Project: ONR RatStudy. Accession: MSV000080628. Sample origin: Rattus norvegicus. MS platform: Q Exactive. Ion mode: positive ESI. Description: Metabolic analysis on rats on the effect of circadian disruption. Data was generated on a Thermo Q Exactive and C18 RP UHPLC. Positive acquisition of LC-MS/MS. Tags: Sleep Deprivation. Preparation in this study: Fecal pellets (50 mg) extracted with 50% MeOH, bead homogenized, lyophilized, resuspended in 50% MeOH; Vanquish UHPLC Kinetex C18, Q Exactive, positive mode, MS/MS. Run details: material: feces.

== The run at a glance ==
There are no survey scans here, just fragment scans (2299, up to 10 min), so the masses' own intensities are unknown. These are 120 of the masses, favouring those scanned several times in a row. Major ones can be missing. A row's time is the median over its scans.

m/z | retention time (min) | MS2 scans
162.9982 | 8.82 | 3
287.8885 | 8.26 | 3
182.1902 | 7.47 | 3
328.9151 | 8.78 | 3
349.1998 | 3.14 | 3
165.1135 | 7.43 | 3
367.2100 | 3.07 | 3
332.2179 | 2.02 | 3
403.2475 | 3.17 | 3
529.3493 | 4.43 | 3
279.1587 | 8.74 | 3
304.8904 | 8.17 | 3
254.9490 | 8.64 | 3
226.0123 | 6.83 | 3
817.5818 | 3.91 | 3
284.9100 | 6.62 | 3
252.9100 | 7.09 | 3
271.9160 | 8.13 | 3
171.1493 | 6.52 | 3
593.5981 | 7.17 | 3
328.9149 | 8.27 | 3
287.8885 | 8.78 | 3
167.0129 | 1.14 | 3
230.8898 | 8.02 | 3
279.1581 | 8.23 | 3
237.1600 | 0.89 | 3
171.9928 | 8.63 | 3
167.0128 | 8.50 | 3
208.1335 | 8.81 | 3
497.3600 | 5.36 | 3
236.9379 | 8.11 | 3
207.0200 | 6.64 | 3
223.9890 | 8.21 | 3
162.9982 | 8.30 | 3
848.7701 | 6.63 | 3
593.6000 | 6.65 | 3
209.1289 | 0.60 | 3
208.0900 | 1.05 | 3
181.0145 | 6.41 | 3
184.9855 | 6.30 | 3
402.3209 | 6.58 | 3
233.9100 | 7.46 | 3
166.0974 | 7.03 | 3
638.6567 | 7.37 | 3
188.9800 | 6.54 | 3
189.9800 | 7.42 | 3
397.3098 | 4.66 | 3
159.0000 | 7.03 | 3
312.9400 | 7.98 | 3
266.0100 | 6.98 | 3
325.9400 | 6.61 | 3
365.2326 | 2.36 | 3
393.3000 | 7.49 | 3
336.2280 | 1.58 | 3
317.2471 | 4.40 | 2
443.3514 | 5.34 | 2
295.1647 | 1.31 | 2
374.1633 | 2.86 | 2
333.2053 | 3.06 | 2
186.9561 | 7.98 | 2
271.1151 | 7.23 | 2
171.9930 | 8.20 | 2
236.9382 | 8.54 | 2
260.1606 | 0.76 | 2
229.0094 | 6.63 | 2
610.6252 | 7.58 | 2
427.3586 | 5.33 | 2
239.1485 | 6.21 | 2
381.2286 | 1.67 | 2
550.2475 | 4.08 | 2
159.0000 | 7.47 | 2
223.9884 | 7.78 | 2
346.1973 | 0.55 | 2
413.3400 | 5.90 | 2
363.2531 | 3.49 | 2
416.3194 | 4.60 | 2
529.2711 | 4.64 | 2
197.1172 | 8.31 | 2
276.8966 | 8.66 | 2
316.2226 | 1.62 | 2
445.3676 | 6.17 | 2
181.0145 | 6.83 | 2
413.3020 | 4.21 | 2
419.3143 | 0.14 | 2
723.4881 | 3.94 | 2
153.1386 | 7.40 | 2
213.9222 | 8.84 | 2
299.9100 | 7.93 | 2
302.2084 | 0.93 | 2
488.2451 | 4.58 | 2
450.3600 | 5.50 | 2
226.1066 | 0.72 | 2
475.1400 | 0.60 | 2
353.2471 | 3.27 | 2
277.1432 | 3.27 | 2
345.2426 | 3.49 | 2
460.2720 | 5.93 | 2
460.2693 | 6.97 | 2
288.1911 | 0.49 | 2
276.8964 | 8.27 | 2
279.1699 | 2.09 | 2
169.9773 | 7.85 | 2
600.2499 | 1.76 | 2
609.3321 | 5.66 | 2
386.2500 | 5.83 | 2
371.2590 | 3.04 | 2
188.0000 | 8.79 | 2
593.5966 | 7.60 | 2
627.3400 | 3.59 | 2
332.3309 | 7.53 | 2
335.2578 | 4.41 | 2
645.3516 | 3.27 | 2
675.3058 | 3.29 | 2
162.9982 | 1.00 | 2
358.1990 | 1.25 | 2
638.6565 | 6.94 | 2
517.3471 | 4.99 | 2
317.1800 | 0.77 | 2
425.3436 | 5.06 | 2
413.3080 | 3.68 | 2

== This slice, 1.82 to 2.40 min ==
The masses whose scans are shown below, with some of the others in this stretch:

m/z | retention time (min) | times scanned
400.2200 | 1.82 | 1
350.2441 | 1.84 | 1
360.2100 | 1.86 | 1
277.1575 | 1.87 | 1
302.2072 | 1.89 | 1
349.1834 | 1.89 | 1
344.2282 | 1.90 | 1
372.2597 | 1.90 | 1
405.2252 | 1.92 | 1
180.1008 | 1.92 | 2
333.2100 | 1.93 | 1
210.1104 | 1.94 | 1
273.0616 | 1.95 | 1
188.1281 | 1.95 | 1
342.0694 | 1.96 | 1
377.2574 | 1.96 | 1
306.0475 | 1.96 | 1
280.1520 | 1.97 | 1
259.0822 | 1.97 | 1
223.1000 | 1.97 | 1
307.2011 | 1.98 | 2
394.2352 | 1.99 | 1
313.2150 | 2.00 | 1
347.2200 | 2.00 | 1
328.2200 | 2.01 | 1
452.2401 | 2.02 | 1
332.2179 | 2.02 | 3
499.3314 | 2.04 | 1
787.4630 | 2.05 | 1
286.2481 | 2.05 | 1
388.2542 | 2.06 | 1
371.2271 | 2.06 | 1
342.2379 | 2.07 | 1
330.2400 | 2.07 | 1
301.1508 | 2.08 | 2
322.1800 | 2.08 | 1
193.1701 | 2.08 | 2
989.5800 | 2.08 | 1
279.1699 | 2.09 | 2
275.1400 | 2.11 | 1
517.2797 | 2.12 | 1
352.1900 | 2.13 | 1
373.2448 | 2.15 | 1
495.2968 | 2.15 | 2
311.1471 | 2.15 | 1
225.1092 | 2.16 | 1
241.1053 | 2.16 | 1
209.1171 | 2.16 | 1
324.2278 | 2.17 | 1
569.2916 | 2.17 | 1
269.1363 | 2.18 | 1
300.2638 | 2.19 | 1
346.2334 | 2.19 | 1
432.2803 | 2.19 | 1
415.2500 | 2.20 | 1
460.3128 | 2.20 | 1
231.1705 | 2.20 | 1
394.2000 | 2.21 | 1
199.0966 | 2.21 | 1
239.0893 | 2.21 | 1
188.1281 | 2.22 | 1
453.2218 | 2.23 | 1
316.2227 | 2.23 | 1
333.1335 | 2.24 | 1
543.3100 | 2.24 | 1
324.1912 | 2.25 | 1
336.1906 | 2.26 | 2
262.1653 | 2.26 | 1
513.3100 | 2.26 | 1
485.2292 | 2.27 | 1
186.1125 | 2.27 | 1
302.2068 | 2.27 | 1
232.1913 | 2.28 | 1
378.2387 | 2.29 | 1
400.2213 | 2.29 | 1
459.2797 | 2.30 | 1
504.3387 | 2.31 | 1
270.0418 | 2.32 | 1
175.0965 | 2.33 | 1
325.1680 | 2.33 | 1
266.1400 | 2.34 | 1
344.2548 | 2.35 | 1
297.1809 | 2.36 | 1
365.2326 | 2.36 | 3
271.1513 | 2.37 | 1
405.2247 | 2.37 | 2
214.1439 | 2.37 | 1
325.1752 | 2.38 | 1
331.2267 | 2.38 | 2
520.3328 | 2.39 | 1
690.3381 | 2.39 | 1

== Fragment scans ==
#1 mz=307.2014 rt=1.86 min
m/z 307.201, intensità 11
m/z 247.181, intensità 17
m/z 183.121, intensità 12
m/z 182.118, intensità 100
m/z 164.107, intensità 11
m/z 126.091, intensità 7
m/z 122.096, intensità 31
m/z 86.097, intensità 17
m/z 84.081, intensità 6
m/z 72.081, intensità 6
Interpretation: Ion formula probably C17H27N2O3+.
Peak assignments:
- m/z 72.081 C4H10N+
- m/z 84.081 C5H10N+
- m/z 86.097 C5H12N+
- m/z 122.096 C8H12N+
- m/z 126.091 C7H12NO+
- m/z 164.107 C10H14NO+
- m/z 182.118 C10H16NO2+
- m/z 247.181 C15H23N2O+ loss of C2H4O2
- m/z 307.201 C17H27N2O3+ precursor

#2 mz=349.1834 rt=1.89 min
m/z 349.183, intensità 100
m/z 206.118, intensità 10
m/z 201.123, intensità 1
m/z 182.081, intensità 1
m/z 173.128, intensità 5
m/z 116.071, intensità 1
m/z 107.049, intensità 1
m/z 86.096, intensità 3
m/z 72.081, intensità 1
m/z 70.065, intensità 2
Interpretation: Fragments with one fitting formula: 116.071 C5H10NO2+, 86.096 C5H12N+, 72.081 C4H10N+, 70.065 C4H8N+. Often a marker: 86.096 (leucine or isoleucine immonium), 70.065 (proline immonium); isomers are possible. Formula: undetermined. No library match.

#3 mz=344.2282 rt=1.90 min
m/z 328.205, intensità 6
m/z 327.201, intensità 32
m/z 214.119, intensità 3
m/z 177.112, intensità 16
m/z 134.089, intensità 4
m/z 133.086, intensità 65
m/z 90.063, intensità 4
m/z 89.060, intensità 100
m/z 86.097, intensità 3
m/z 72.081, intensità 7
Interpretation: Tentatively heptaethylene glycol, OCCOCCOCCOCCOCCOCCOCCO (C14H30O8, [M+NH4]+).
Peak assignments:
- m/z 89.060 C4H9O2+
- m/z 133.086 C6H13O3+
- m/z 177.112 C8H17O4+
- m/z 327.201 C14H31O8+ loss of NH3
Chance of each structure for C14H30O8 [M+NH4]+:
- heptaethylene glycol, OCCOCCOCCOCCOCCOCCOCCO 70%
- not listed 30%

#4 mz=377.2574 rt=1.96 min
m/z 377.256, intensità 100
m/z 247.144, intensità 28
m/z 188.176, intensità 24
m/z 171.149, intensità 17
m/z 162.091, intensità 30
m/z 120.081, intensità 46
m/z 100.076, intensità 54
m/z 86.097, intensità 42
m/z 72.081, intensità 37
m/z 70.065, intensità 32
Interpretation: Fragments with one fitting formula: 120.081 C8H10N+, 86.097 C5H12N+, 72.081 C4H10N+, 70.065 C4H8N+. Often a marker: 120.081 (phenylalanine immonium), 86.097 (leucine or isoleucine immonium), 70.065 (proline immonium); isomers are possible. Formula: undetermined. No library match.

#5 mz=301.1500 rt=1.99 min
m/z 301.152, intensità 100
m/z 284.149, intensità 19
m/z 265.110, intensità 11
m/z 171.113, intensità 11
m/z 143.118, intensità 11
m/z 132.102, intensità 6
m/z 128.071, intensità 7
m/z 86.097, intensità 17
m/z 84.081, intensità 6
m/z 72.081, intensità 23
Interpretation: Fragments with one fitting formula: 86.097 C5H12N+, 84.081 C5H10N+, 72.081 C4H10N+. Often a marker: 86.097 (leucine or isoleucine immonium), 84.081 (lysine or pipecolate immonium); isomers are possible. Candidate ion formulas, none certain: C12H21N4O5+, score 0.14. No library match.

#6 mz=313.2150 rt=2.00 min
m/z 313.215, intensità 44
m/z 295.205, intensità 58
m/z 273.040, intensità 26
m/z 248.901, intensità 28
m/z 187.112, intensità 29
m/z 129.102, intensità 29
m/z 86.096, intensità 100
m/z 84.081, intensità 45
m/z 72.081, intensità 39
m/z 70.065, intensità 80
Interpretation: Precursor loses H2O to 295.205. Fragments with one fitting formula: 86.096 C5H12N+, 84.081 C5H10N+, 72.081 C4H10N+, 70.065 C4H8N+. Often a marker: 86.096 (leucine or isoleucine immonium), 84.081 (lysine or pipecolate immonium), 70.065 (proline immonium); isomers are possible. Formula: undetermined. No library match.

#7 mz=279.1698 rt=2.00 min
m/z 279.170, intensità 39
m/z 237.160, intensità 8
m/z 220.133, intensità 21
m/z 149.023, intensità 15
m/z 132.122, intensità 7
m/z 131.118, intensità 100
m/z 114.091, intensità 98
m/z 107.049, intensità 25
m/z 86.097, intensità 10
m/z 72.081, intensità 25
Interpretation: Likely formula C15H22N2O3 ([M+H]+, ion C15H23N2O3+). Likely class: Phenols.
Peak assignments:
- m/z 72.081 C4H10N+
- m/z 86.097 C5H12N+
- m/z 107.049 C7H7O+
- m/z 114.091 C6H12NO+
- m/z 131.118 C6H15N2O+
- m/z 149.023 C8H5O3+
- m/z 220.133 C13H18NO2+ loss of C2H5NO
- m/z 237.160 C13H21N2O2+ loss of C2H2O
- m/z 279.170 C15H23N2O3+ precursor
Chance of each structure for C15H22N2O3 [M+H]+:
- CC(=O)NCCCCNC(=O)CCc1ccccc1O (in silico) 13%
- CC(=O)NCCCCNC(=O)CCc1ccc(O)cc1 (in silico) 3%
- not listed 84%

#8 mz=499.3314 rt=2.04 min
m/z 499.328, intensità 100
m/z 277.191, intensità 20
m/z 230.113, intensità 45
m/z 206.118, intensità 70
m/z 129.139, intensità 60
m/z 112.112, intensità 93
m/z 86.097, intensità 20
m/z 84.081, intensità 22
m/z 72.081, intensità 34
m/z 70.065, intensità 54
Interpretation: Ion formula probably C28H43N4O4+.
Peak assignments:
- m/z 70.065 C4H8N+
- m/z 72.081 C4H10N+
- m/z 84.081 C5H10N+
- m/z 86.097 C5H12N+
- m/z 112.112 C7H14N+
- m/z 129.139 C7H17N2+
- m/z 206.118 C12H16NO2+
- m/z 230.113 C9H16N3O4+
- m/z 277.191 C16H25N2O2+
- m/z 499.328 C28H43N4O4+ precursor
Chance of each structure for C28H42N4O4 [M+H]+:
- O=C(CCc1ccccc1O)NCCCNCCCCNCCCNC(=O)CCc1ccccc1O 11%
- NCCCN(CCCCN(CCCN)C(=O)CCc1ccc(O)cc1)C(=O)CCc1ccc(O)cc1 (in silico) 5%
- NCCCNCCCCN(CCCNC(=O)CCc1ccc(O)cc1)C(=O)CCc1ccc(O)cc1 (in silico) 3%
- not listed 81%

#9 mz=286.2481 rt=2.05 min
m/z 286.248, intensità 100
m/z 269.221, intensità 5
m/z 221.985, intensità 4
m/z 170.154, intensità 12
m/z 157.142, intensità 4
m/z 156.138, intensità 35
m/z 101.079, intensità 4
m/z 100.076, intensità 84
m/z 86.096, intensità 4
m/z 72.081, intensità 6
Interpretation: Likely formula C15H31N3O2 ([M+H]+, ion C15H32N3O2+).
Peak assignments:
- m/z 72.081 C4H10N+
- m/z 86.096 C5H12N+
- m/z 100.076 C5H10NO+
- m/z 156.138 C9H18NO+
- m/z 170.154 C10H20NO+
- m/z 269.221 C15H29N2O2+ loss of NH3
- m/z 286.248 C15H32N3O2+ precursor
Chance of each structure for C15H31N3O2 [M+H]+:
- CCCCCC(=O)NCCCCNCCCNC(C)=O (in silico) 9%
- CC(=O)NCCCCNCCCNC(=O)C(C)C(C)C (in silico) 4%
- CCCCCC(=O)NCCCNCCCCNC(C)=O (in silico) 4%
- CC(=O)NCCCNCCCCNC(=O)C(C)C(C)C (in silico) 3%
- not listed 80%

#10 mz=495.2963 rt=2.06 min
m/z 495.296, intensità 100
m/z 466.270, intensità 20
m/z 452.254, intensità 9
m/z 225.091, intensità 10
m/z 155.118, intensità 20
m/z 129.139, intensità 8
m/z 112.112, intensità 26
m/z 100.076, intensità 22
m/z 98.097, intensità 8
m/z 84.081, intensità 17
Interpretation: Likely formula C28H38N4O4 ([M+H]+, ion C28H39N4O4+).
Peak assignments:
- m/z 84.081 C5H10N+
- m/z 98.097 C6H12N+
- m/z 100.076 C5H10NO+
- m/z 112.112 C7H14N+
- m/z 129.139 C7H17N2+
- m/z 155.118 C8H15N2O+
- m/z 225.091 C15H13O2+
- m/z 452.254 C26H34N3O4+ loss of C2H5N
- m/z 466.270 C27H36N3O4+ loss of CH3N
- m/z 495.296 C28H39N4O4+ precursor
Chance of each structure for C28H38N4O4 [M+H]+:
- O=C1CC2NCCCNCCCCN(CCCN1)C(=O)CCc1ccc(O)c(c1)Oc1ccc2cc1 (in silico) 18%
- not listed 82%

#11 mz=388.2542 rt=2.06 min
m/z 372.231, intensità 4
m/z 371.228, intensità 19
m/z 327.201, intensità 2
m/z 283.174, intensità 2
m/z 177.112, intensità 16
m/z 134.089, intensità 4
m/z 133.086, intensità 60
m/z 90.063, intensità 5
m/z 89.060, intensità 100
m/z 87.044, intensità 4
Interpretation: Best structure, with high confidence: Octaethylene glycol, OCCOCCOCCOCCOCCOCCOCCOCCO (C16H34O9, [M+NH4]+). Likely class: Organooxygen compounds.
Peak assignments:
- m/z 89.060 C4H9O2+ from *CCOCCO
- m/z 133.086 C6H13O3+ from *CCOCCOCCO
- m/z 177.112 C8H17O4+ from *CCOCCOCCOCCO
- m/z 371.228 C16H35O9+ loss of NH3
Chance of each structure for C16H34O9 [M+NH4]+:
- Octaethylene glycol, OCCOCCOCCOCCOCCOCCOCCOCCO 90%
- not listed 10%

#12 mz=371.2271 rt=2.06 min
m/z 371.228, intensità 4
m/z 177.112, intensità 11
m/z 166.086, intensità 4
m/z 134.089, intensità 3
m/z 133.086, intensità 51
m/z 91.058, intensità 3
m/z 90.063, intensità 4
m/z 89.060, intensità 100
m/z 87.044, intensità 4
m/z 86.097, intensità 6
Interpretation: Comes out with scan 11, and the two masses fit one molecule, C16H34O9, as [M+NH4]+ there and [M+H]+ here. Best structure, with high confidence: Octaethylene glycol, OCCOCCOCCOCCOCCOCCOCCOCCO (C16H34O9, [M+H]+).
Peak assignments:
- m/z 87.044 C4H7O2+
- m/z 89.060 C4H9O2+ from *CCOCCO
- m/z 133.086 C6H13O3+ from *CCOCCOCCO
- m/z 177.112 C8H17O4+ from *CCOCCOCCOCCO
- m/z 371.228 C16H35O9+ precursor
Chance of each structure for C16H34O9 [M+H]+:
- Octaethylene glycol, OCCOCCOCCOCCOCCOCCOCCOCCO 91%
- not listed 9%

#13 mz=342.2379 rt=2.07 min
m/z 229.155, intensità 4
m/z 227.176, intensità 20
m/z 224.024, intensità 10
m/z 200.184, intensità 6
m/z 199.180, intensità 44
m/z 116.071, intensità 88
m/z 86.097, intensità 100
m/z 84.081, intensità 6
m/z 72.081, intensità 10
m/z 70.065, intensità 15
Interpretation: Tentatively Ile-Ile-Pro, CCC(C)C(N)C(=O)NC(C(=O)N1CCCC1C(=O)O)C(C)CC or a related isomer (C17H31N3O4, [M+H]+).
Peak assignments:
- m/z 70.065 C4H8N+
- m/z 72.081 C4H10N+
- m/z 84.081 C5H10N+
- m/z 86.097 C5H12N+
- m/z 116.071 C5H10NO2+
- m/z 199.180 C11H23N2O+
- m/z 227.176 C12H23N2O2+
- m/z 229.155 C11H21N2O3+
Chance of each structure for C17H31N3O4 [M+H]+:
- Ile-Ile-Pro, CCC(C)C(N)C(=O)NC(C(=O)N1CCCC1C(=O)O)C(C)CC 25%
- Ile-Leu-Pro, CCC(C)C(N)C(=O)NC(CC(C)C)C(=O)N1CCCC1C(=O)O 8%
- Leu-Ile-Pro, CCC(C)C(NC(=O)C(N)CC(C)C)C(=O)N1CCCC1C(=O)O 5%
- Leu-Leu-Pro, CC(C)CC(N)C(=O)NC(CC(C)C)C(=O)N1CCCC1C(=O)O 5%
- not listed 57%

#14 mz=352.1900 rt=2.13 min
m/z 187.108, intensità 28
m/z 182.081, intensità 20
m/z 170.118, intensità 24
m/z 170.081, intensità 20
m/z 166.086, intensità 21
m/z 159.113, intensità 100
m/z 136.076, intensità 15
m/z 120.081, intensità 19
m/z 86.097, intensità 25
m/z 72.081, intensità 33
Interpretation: Fragments with one fitting formula: 120.081 C8H10N+, 86.097 C5H12N+, 72.081 C4H10N+. Often a marker: 120.081 (phenylalanine immonium), 86.097 (leucine or isoleucine immonium); isomers are possible. Candidate ion formulas, none certain: C14H30N3O5S+, score 0.15. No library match.

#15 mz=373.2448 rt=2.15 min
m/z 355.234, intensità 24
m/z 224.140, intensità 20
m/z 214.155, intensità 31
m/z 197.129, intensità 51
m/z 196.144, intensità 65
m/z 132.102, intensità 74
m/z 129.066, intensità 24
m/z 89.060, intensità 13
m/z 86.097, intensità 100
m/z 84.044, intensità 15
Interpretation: Likely formula C17H32N4O5 ([M+H]+, ion C17H33N4O5+).
Peak assignments:
- m/z 84.044 C4H6NO+
- m/z 86.097 C5H12N+
- m/z 129.066 C5H9N2O2+
- m/z 132.102 C6H14NO2+
- m/z 196.144 C10H18N3O+
- m/z 197.129 C10H17N2O2+
- m/z 214.155 C10H20N3O2+
- m/z 224.140 C11H18N3O2+
- m/z 355.234 C17H31N4O4+ loss of H2O
Chance of each structure for C17H32N4O5 [M+H]+:
- Gln-Ile-Leu, CCC(C)C(NC(=O)C(N)CCC(N)=O)C(=O)NC(CC(C)C)C(=O)O 8%
- Gln-Leu-Ile, CCC(C)C(NC(=O)C(CC(C)C)NC(=O)C(N)CCC(N)=O)C(=O)O 5%
- Gln-Leu-Leu, CC(C)CC(NC(=O)C(CC(C)C)NC(=O)C(N)CCC(N)=O)C(=O)O 5%
- not listed 82%

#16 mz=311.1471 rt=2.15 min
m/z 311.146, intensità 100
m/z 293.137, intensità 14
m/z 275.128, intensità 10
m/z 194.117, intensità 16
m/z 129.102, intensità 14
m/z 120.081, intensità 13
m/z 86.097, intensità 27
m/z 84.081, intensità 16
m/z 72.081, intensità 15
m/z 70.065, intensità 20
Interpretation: Ion formula probably C12H19N6O4+. The call may need more than this one scan.
Peak assignments:
- m/z 70.065 C4H8N+
- m/z 72.081 C4H10N+
- m/z 84.081 C5H10N+
- m/z 86.097 C5H12N+
- m/z 120.081 C8H10N+
- m/z 129.102 C6H13N2O+
- m/z 293.137 C12H17N6O3+ loss of H2O
- m/z 311.146 C12H19N6O4+ precursor

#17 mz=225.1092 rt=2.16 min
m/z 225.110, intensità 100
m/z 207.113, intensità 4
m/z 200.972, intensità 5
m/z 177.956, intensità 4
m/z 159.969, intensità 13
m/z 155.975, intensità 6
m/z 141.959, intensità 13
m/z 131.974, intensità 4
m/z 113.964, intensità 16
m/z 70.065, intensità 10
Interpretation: Formula: undetermined. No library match.

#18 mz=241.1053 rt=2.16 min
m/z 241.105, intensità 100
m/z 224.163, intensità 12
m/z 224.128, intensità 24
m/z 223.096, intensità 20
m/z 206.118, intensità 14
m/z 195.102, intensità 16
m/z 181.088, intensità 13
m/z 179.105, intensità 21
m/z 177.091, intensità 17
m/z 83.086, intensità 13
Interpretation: Precursor loses H2O to 223.096. Fragments with one fitting formula: 83.086 C6H11+. Formula: undetermined. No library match.

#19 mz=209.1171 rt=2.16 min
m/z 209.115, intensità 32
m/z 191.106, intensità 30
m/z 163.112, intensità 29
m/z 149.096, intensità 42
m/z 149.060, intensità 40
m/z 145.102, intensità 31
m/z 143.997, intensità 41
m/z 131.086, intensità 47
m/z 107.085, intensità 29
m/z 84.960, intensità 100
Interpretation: Precursor loses H2O to 191.106, CH2O2 to 163.112, C2H4O2 to 149.096, CH2O2 + H2O to 145.102. Fragments with one fitting formula: 149.096 C10H13O+, 145.102 C11H13+, 131.086 C10H11+, 107.085 C8H11+. Formula: undetermined. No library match.

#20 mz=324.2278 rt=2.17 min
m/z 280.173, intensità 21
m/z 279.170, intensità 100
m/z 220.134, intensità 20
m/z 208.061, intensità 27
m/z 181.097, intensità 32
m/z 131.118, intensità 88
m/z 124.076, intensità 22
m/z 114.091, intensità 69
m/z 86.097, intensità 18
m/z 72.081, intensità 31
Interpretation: Precursor loses C2H7N to 279.170. Fragments with one fitting formula: 86.097 C5H12N+, 72.081 C4H10N+. Often a marker: 86.097 (leucine or isoleucine immonium); isomers are possible. Candidate ion formulas, none certain: C17H30N3O3+, score 0.33. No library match.

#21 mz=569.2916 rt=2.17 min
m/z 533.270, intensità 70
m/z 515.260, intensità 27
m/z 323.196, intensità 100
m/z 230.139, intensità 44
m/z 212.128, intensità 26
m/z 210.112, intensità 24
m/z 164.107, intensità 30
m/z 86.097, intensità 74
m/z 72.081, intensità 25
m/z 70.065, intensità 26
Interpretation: Precursor loses 2 H2O to 533.270, 3 H2O to 515.260. Fragments with one fitting formula: 86.097 C5H12N+, 72.081 C4H10N+, 70.065 C4H8N+. Often a marker: 86.097 (leucine or isoleucine immonium), 70.065 (proline immonium); isomers are possible. Formula: undetermined. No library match.

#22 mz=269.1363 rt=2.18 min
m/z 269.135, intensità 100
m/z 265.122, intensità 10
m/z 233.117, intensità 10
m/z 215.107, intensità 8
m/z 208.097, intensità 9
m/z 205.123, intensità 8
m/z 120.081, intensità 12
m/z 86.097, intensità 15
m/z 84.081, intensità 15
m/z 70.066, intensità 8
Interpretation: Fragments with one fitting formula: 120.081 C8H10N+, 86.097 C5H12N+, 84.081 C5H10N+, 70.066 C4H8N+. Often a marker: 120.081 (phenylalanine immonium), 86.097 (leucine or isoleucine immonium), 84.081 (lysine or pipecolate immonium); isomers are possible. Formula: undetermined. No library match.

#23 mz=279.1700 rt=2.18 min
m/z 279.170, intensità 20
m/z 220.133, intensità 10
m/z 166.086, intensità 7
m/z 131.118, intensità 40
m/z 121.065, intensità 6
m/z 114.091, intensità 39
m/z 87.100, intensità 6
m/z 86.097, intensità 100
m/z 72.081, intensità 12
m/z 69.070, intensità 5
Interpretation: Composition C15H23N2O3+; not identified further. This ion alone may not settle the call.
Peak assignments:
- m/z 69.070 C5H9+
- m/z 72.081 C4H10N+
- m/z 86.097 C5H12N+
- m/z 114.091 C6H12NO+
- m/z 121.065 C8H9O+
- m/z 131.118 C6H15N2O+
- m/z 166.086 C9H12NO2+
- m/z 220.133 C13H18NO2+ loss of C2H5NO
- m/z 279.170 C15H23N2O3+ precursor

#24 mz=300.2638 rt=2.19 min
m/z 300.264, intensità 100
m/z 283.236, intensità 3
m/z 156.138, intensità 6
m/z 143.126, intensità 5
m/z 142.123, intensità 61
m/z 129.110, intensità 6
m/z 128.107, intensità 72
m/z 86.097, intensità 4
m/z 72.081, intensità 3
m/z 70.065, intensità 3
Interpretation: Ion C16H34N3O2+; neutral C16H33N3O2, RDBE 2; structure open.
Peak assignments:
- m/z 72.081 C4H10N+
- m/z 86.097 C5H12N+
- m/z 128.107 C7H14NO+
- m/z 142.123 C8H16NO+
- m/z 156.138 C9H18NO+
- m/z 300.264 C16H34N3O2+ precursor

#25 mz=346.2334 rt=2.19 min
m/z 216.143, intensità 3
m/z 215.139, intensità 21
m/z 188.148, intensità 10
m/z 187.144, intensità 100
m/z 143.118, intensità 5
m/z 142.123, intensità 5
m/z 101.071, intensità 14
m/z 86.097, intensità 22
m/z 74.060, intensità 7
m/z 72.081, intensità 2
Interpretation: Likely formula C16H31N3O5 ([M+H]+, ion C16H32N3O5+).
Peak assignments:
- m/z 74.060 C3H8NO+
- m/z 86.097 C5H12N+
- m/z 101.071 C4H9N2O+
- m/z 142.123 C8H16NO+
- m/z 143.118 C7H15N2O+
- m/z 187.144 C9H19N2O2+
- m/z 215.139 C10H19N2O3+
Chance of each structure for C16H31N3O5 [M+H]+:
- Thr-Ile-Ile, CCC(C)C(NC(=O)C(NC(=O)C(N)C(C)O)C(C)CC)C(=O)O 13%
- Thr-Ile-Leu, CCC(C)C(NC(=O)C(N)C(C)O)C(=O)NC(CC(C)C)C(=O)O 7%
- Thr-Leu-Ile, CCC(C)C(NC(=O)C(CC(C)C)NC(=O)C(N)C(C)O)C(=O)O 5%
- not listed 75%

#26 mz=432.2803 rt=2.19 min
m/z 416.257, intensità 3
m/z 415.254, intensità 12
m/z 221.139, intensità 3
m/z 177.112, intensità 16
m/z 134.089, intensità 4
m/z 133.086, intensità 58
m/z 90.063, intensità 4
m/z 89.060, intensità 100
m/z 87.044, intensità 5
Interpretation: [M+NH4]+ of C18H38O10, probably Nonaethylene glycol, OCCOCCOCCOCCOCCOCCOCCOCCOCCO.
Peak assignments:
- m/z 87.044 C4H7O2+
- m/z 89.060 C4H9O2+ from *CCOCCO
- m/z 133.086 C6H13O3+ from *CCOCCOCCO
- m/z 177.112 C8H17O4+ from *CCOCCOCCOCCO
- m/z 415.254 C18H39O10+ loss of NH3
Chance of each structure for C18H38O10 [M+NH4]+:
- Nonaethylene glycol, OCCOCCOCCOCCOCCOCCOCCOCCOCCO 88%
- not listed 12%

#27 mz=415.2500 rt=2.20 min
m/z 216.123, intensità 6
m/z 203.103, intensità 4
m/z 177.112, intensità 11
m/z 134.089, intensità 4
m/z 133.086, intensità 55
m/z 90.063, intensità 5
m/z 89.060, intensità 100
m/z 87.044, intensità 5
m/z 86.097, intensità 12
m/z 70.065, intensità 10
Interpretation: Fragments with one fitting formula: 89.060 C4H9O2+, 87.044 C4H7O2+, 86.097 C5H12N+, 70.065 C4H8N+. Often a marker: 89.060 (polyethylene glycol unit); isomers are possible. Formula: undetermined. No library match.

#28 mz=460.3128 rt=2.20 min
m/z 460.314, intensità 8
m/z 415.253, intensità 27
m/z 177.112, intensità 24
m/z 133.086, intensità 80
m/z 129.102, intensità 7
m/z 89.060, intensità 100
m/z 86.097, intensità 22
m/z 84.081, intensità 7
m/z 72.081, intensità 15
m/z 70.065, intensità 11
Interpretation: Ion formula probably C20H46NO10+.
Peak assignments:
- m/z 89.060 C4H9O2+
- m/z 133.086 C6H13O3+
- m/z 177.112 C8H17O4+
- m/z 415.253 C18H39O10+ loss of C2H7N
- m/z 460.314 C20H46NO10+ precursor

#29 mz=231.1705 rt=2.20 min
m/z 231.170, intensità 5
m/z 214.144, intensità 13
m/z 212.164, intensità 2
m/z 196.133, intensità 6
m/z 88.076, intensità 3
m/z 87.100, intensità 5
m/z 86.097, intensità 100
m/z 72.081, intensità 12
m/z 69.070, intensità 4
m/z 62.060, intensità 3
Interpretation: Tentatively H-Ile-Val-OH, CCC(C)C(N)C(=O)NC(C(=O)O)C(C)C or a related isomer (C11H22N2O3, [M+H]+). Likely class: Carboxylic acids and derivatives.
Peak assignments:
- m/z 69.070 C5H9+
- m/z 72.081 C4H10N+
- m/z 86.097 C5H12N+
- m/z 196.133 C11H18NO2+ loss of H2O + NH3
- m/z 214.144 C11H20NO3+ loss of NH3
- m/z 231.170 C11H23N2O3+ precursor

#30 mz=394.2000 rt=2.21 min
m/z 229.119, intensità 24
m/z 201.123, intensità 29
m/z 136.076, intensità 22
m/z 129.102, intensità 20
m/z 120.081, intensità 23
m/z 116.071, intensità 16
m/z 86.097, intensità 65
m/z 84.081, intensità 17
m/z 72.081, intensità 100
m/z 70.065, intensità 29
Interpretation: Tentatively Glu-Val-Phe, CC(C)C(NC(=O)C(N)CCC(=O)O)C(=O)NC(Cc1ccccc1)C(=O)O or a related isomer (C19H27N3O6, [M+H]+).
Peak assignments:
- m/z 70.065 C4H8N+
- m/z 72.081 C4H10N+
- m/z 84.081 C5H10N+
- m/z 86.097 C5H12N+
- m/z 116.071 C5H10NO2+
- m/z 120.081 C8H10N+
- m/z 129.102 C6H13N2O+
- m/z 136.076 C8H10NO+
- m/z 201.123 C9H17N2O3+
- m/z 229.119 C10H17N2O4+

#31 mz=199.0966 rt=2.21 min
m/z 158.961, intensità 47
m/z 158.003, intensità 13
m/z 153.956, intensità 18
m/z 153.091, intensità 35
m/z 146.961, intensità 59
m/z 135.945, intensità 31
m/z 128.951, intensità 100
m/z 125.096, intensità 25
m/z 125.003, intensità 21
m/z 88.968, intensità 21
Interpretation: Composition C10H15O4+; not identified further. This scan alone may not settle the call. Much of the strong signal is not assigned to this ion.

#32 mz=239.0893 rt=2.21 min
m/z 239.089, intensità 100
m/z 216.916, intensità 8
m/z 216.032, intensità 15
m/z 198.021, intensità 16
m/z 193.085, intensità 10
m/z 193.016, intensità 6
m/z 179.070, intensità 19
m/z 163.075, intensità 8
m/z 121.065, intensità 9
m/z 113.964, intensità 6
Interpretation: Formula: undetermined. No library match.

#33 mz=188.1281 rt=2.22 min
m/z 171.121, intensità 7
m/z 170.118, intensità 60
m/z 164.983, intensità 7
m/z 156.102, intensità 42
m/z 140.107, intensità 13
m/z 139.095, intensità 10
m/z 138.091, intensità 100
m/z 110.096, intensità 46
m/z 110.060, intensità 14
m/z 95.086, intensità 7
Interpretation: Likely formula C9H17NO3 ([M+H]+, ion C9H18NO3+).
Peak assignments:
- m/z 95.086 C7H11+ loss of C2H7NO3
- m/z 110.060 C6H8NO+
- m/z 110.096 C7H12N+ loss of C2H6O3
- m/z 138.091 C8H12NO+
- m/z 140.107 C8H14NO+ loss of CH4O2
- m/z 156.102 C8H14NO2+ loss of CH4O
- m/z 170.118 C9H16NO2+ loss of H2O

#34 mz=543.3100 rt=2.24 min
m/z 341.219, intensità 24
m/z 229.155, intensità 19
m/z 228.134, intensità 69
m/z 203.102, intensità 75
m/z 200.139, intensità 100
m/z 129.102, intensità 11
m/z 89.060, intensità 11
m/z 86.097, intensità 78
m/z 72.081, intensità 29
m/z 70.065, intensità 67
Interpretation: Likely formula C24H42N6O8 ([M+H]+, ion C24H43N6O8+).
Peak assignments:
- m/z 70.065 C4H8N+
- m/z 72.081 C4H10N+
- m/z 86.097 C5H12N+
- m/z 89.060 C4H9O2+
- m/z 129.102 C6H13N2O+
- m/z 200.139 C9H18N3O2+
- m/z 203.102 C8H15N2O4+
- m/z 228.134 C10H18N3O3+
- m/z 229.155 C11H21N2O3+

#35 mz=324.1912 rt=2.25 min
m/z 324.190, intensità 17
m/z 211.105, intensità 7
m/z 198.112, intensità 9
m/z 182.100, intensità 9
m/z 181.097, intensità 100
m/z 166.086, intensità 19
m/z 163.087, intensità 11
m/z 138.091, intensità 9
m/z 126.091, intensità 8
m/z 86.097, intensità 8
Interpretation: Ion formula probably C14H27N3NaO4+. This scan alone may not settle the call.
Peak assignments:
- m/z 86.097 C5H12N+
- m/z 126.091 C7H12NO+
- m/z 138.091 C8H12NO+
- m/z 163.087 C9H11N2O+
- m/z 166.086 C9H12NO2+
- m/z 181.097 C9H13N2O2+
- m/z 198.112 C10H16NO3+
- m/z 211.105 C8H16N2NaO3+
- m/z 324.190 C14H27N3NaO4+ precursor

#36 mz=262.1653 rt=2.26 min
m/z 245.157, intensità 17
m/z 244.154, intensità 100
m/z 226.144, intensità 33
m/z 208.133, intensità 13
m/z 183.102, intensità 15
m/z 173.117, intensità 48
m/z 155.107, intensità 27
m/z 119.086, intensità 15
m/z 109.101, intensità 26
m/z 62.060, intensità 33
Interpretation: Likely formula C12H23NO5 ([M+H]+, ion C12H24NO5+).
Peak assignments:
- m/z 62.060 C2H8NO+
- m/z 109.101 C8H13+
- m/z 119.086 C9H11+
- m/z 155.107 C9H15O2+
- m/z 173.117 C9H17O3+ loss of C3H7NO2
- m/z 183.102 C10H15O3+
- m/z 208.133 C12H18NO2+ loss of 3 H2O
- m/z 226.144 C12H20NO3+ loss of 2 H2O
- m/z 244.154 C12H22NO4+ loss of H2O

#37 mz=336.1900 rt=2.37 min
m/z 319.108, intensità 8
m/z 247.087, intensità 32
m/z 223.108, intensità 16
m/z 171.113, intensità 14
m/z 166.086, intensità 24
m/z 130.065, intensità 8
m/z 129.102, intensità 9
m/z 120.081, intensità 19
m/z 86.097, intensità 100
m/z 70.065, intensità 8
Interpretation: Tentatively Ile-Gly-Phe, CCC(C)C(N)C(=O)NCC(=O)NC(Cc1ccccc1)C(=O)O or a related isomer (C17H25N3O4, [M+H]+).
Peak assignments:
- m/z 70.065 C4H8N+
- m/z 86.097 C5H12N+
- m/z 120.081 C8H10N+
- m/z 129.102 C6H13N2O+
- m/z 130.065 C9H8N+
- m/z 166.086 C9H12NO2+
- m/z 171.113 C8H15N2O2+
- m/z 223.108 C11H15N2O3+

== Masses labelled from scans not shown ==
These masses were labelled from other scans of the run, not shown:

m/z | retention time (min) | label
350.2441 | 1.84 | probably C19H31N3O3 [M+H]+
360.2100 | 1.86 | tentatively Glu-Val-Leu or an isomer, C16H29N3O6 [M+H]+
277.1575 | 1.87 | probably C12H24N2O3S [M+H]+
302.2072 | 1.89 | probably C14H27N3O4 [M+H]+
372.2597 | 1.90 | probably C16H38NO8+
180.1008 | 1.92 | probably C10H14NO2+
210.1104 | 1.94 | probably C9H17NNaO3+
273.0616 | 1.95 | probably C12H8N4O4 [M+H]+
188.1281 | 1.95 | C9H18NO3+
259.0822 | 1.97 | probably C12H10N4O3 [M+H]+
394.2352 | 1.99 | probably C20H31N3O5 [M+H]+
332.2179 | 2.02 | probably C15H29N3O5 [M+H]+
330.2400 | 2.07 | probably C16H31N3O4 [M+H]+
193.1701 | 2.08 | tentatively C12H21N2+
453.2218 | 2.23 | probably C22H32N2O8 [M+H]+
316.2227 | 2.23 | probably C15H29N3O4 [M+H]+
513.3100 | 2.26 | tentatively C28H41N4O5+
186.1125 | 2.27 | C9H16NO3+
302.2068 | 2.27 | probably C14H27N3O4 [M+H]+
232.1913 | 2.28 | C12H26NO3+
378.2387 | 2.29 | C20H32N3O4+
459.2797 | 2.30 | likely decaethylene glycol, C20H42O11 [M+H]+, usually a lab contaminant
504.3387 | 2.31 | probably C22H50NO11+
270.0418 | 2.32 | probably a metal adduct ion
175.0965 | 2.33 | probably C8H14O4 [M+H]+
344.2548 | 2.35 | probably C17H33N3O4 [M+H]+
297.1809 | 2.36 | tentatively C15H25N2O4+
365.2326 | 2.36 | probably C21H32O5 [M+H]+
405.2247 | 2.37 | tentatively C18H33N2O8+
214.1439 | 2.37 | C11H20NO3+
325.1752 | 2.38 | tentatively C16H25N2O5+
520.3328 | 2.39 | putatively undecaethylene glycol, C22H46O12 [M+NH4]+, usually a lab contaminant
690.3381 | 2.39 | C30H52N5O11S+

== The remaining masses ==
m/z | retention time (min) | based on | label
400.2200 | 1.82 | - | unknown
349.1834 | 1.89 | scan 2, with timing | probably [M+Na]+ of the molecule that gives 344.2282 (tentatively heptaethylene glycol), usually a lab contaminant
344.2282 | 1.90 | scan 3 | tentatively heptaethylene glycol, C14H30O8 [M+NH4]+, usually a lab contaminant
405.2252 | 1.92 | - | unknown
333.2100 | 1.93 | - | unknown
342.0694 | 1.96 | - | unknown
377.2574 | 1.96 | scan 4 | unknown
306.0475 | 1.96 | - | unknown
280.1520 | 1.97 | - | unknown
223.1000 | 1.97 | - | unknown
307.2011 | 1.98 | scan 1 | tentatively C17H27N2O3+
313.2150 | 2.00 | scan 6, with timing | probably [M+H-NH3]+ of the molecule that gives 330.2400 (C16H31N3O4)
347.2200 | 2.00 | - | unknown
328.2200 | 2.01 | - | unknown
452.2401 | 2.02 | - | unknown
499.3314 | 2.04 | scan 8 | tentatively C28H43N4O4+
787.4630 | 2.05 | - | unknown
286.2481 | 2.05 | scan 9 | probably C15H31N3O2 [M+H]+
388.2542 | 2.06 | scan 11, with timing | probably [M+NH4]+ of the molecule that gives 371.2271 (Octaethylene glycol), usually a lab contaminant
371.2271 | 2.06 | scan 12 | Octaethylene glycol, C16H34O9 [M+H]+, usually a lab contaminant
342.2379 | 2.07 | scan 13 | tentatively Ile-Ile-Pro or an isomer, C17H31N3O4 [M+H]+
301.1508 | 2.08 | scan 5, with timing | probably [M+Na]+ of the molecule that gives 279.1699 (C15H22N2O3)
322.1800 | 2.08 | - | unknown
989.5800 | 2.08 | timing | probably [2M+H]+ of the molecule that gives 495.2968 (C28H38N4O4)
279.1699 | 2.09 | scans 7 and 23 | probably C15H22N2O3 [M+H]+
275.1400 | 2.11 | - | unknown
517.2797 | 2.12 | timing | probably [M+Na]+ of the molecule that gives 495.2968 (C28H38N4O4)
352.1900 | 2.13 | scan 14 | unknown
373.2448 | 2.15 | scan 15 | probably C17H32N4O5 [M+H]+
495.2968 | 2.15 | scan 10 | probably C28H38N4O4 [M+H]+
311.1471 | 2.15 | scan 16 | tentatively C12H19N6O4+
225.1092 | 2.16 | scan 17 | unknown
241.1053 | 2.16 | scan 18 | unknown
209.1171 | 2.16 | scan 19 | unknown
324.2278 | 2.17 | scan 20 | unknown
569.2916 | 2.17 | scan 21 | unknown
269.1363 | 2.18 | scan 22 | unknown
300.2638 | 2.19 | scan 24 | C16H34N3O2+
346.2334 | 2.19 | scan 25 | probably C16H31N3O5 [M+H]+
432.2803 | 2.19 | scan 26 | likely Nonaethylene glycol, C18H38O10 [M+NH4]+, usually a lab contaminant
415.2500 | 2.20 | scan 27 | unknown
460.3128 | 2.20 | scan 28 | tentatively C20H46NO10+
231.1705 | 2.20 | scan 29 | tentatively H-Ile-Val-OH or an isomer, C11H22N2O3 [M+H]+
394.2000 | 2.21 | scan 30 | tentatively Glu-Val-Phe or an isomer, C19H27N3O6 [M+H]+
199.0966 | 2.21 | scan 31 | probably C10H15O4+ (the spectrum may be mixed)
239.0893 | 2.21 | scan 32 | unknown
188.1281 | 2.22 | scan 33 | probably C9H17NO3 [M+H]+
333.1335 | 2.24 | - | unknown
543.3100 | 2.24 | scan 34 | probably C24H42N6O8 [M+H]+
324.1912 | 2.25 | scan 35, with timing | probably [M+Na]+ of the molecule that gives 302.2068 (C14H27N3O4)
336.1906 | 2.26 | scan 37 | tentatively Ile-Gly-Phe or an isomer, C17H25N3O4 [M+H]+
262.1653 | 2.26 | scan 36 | probably C12H23NO5 [M+H]+
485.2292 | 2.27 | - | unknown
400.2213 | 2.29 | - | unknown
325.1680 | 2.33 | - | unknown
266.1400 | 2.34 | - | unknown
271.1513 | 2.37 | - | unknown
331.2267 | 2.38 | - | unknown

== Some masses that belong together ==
- At 1.90 min, 2 masses probably come from one molecule, tentatively heptaethylene glycol (C14H30O8), usually a lab contaminant: 344.2282 [M+NH4]+ and 349.1834 [M+Na]+.
- At 2.06 min, 2 masses probably come from one molecule, Octaethylene glycol (C16H34O9), usually a lab contaminant: 371.2271 [M+H]+ and 388.2542 [M+NH4]+.
- At 2.07 min, 2 masses probably come from one molecule, C16H31N3O4: 330.2400 [M+H]+ and 313.2150 [M+H-NH3]+.
- At 2.09 min, 2 masses probably come from one molecule, C15H22N2O3: 279.1699 [M+H]+ and 301.1508 [M+Na]+.
- At 2.15 min, 3 masses probably come from one molecule, C28H38N4O4: 495.2968 [M+H]+, 517.2797 [M+Na]+ and 989.5800 [2M+H]+.
- At 2.27 min, 2 masses probably come from one molecule, C14H27N3O4: 302.2068 [M+H]+ and 324.1912 [M+Na]+.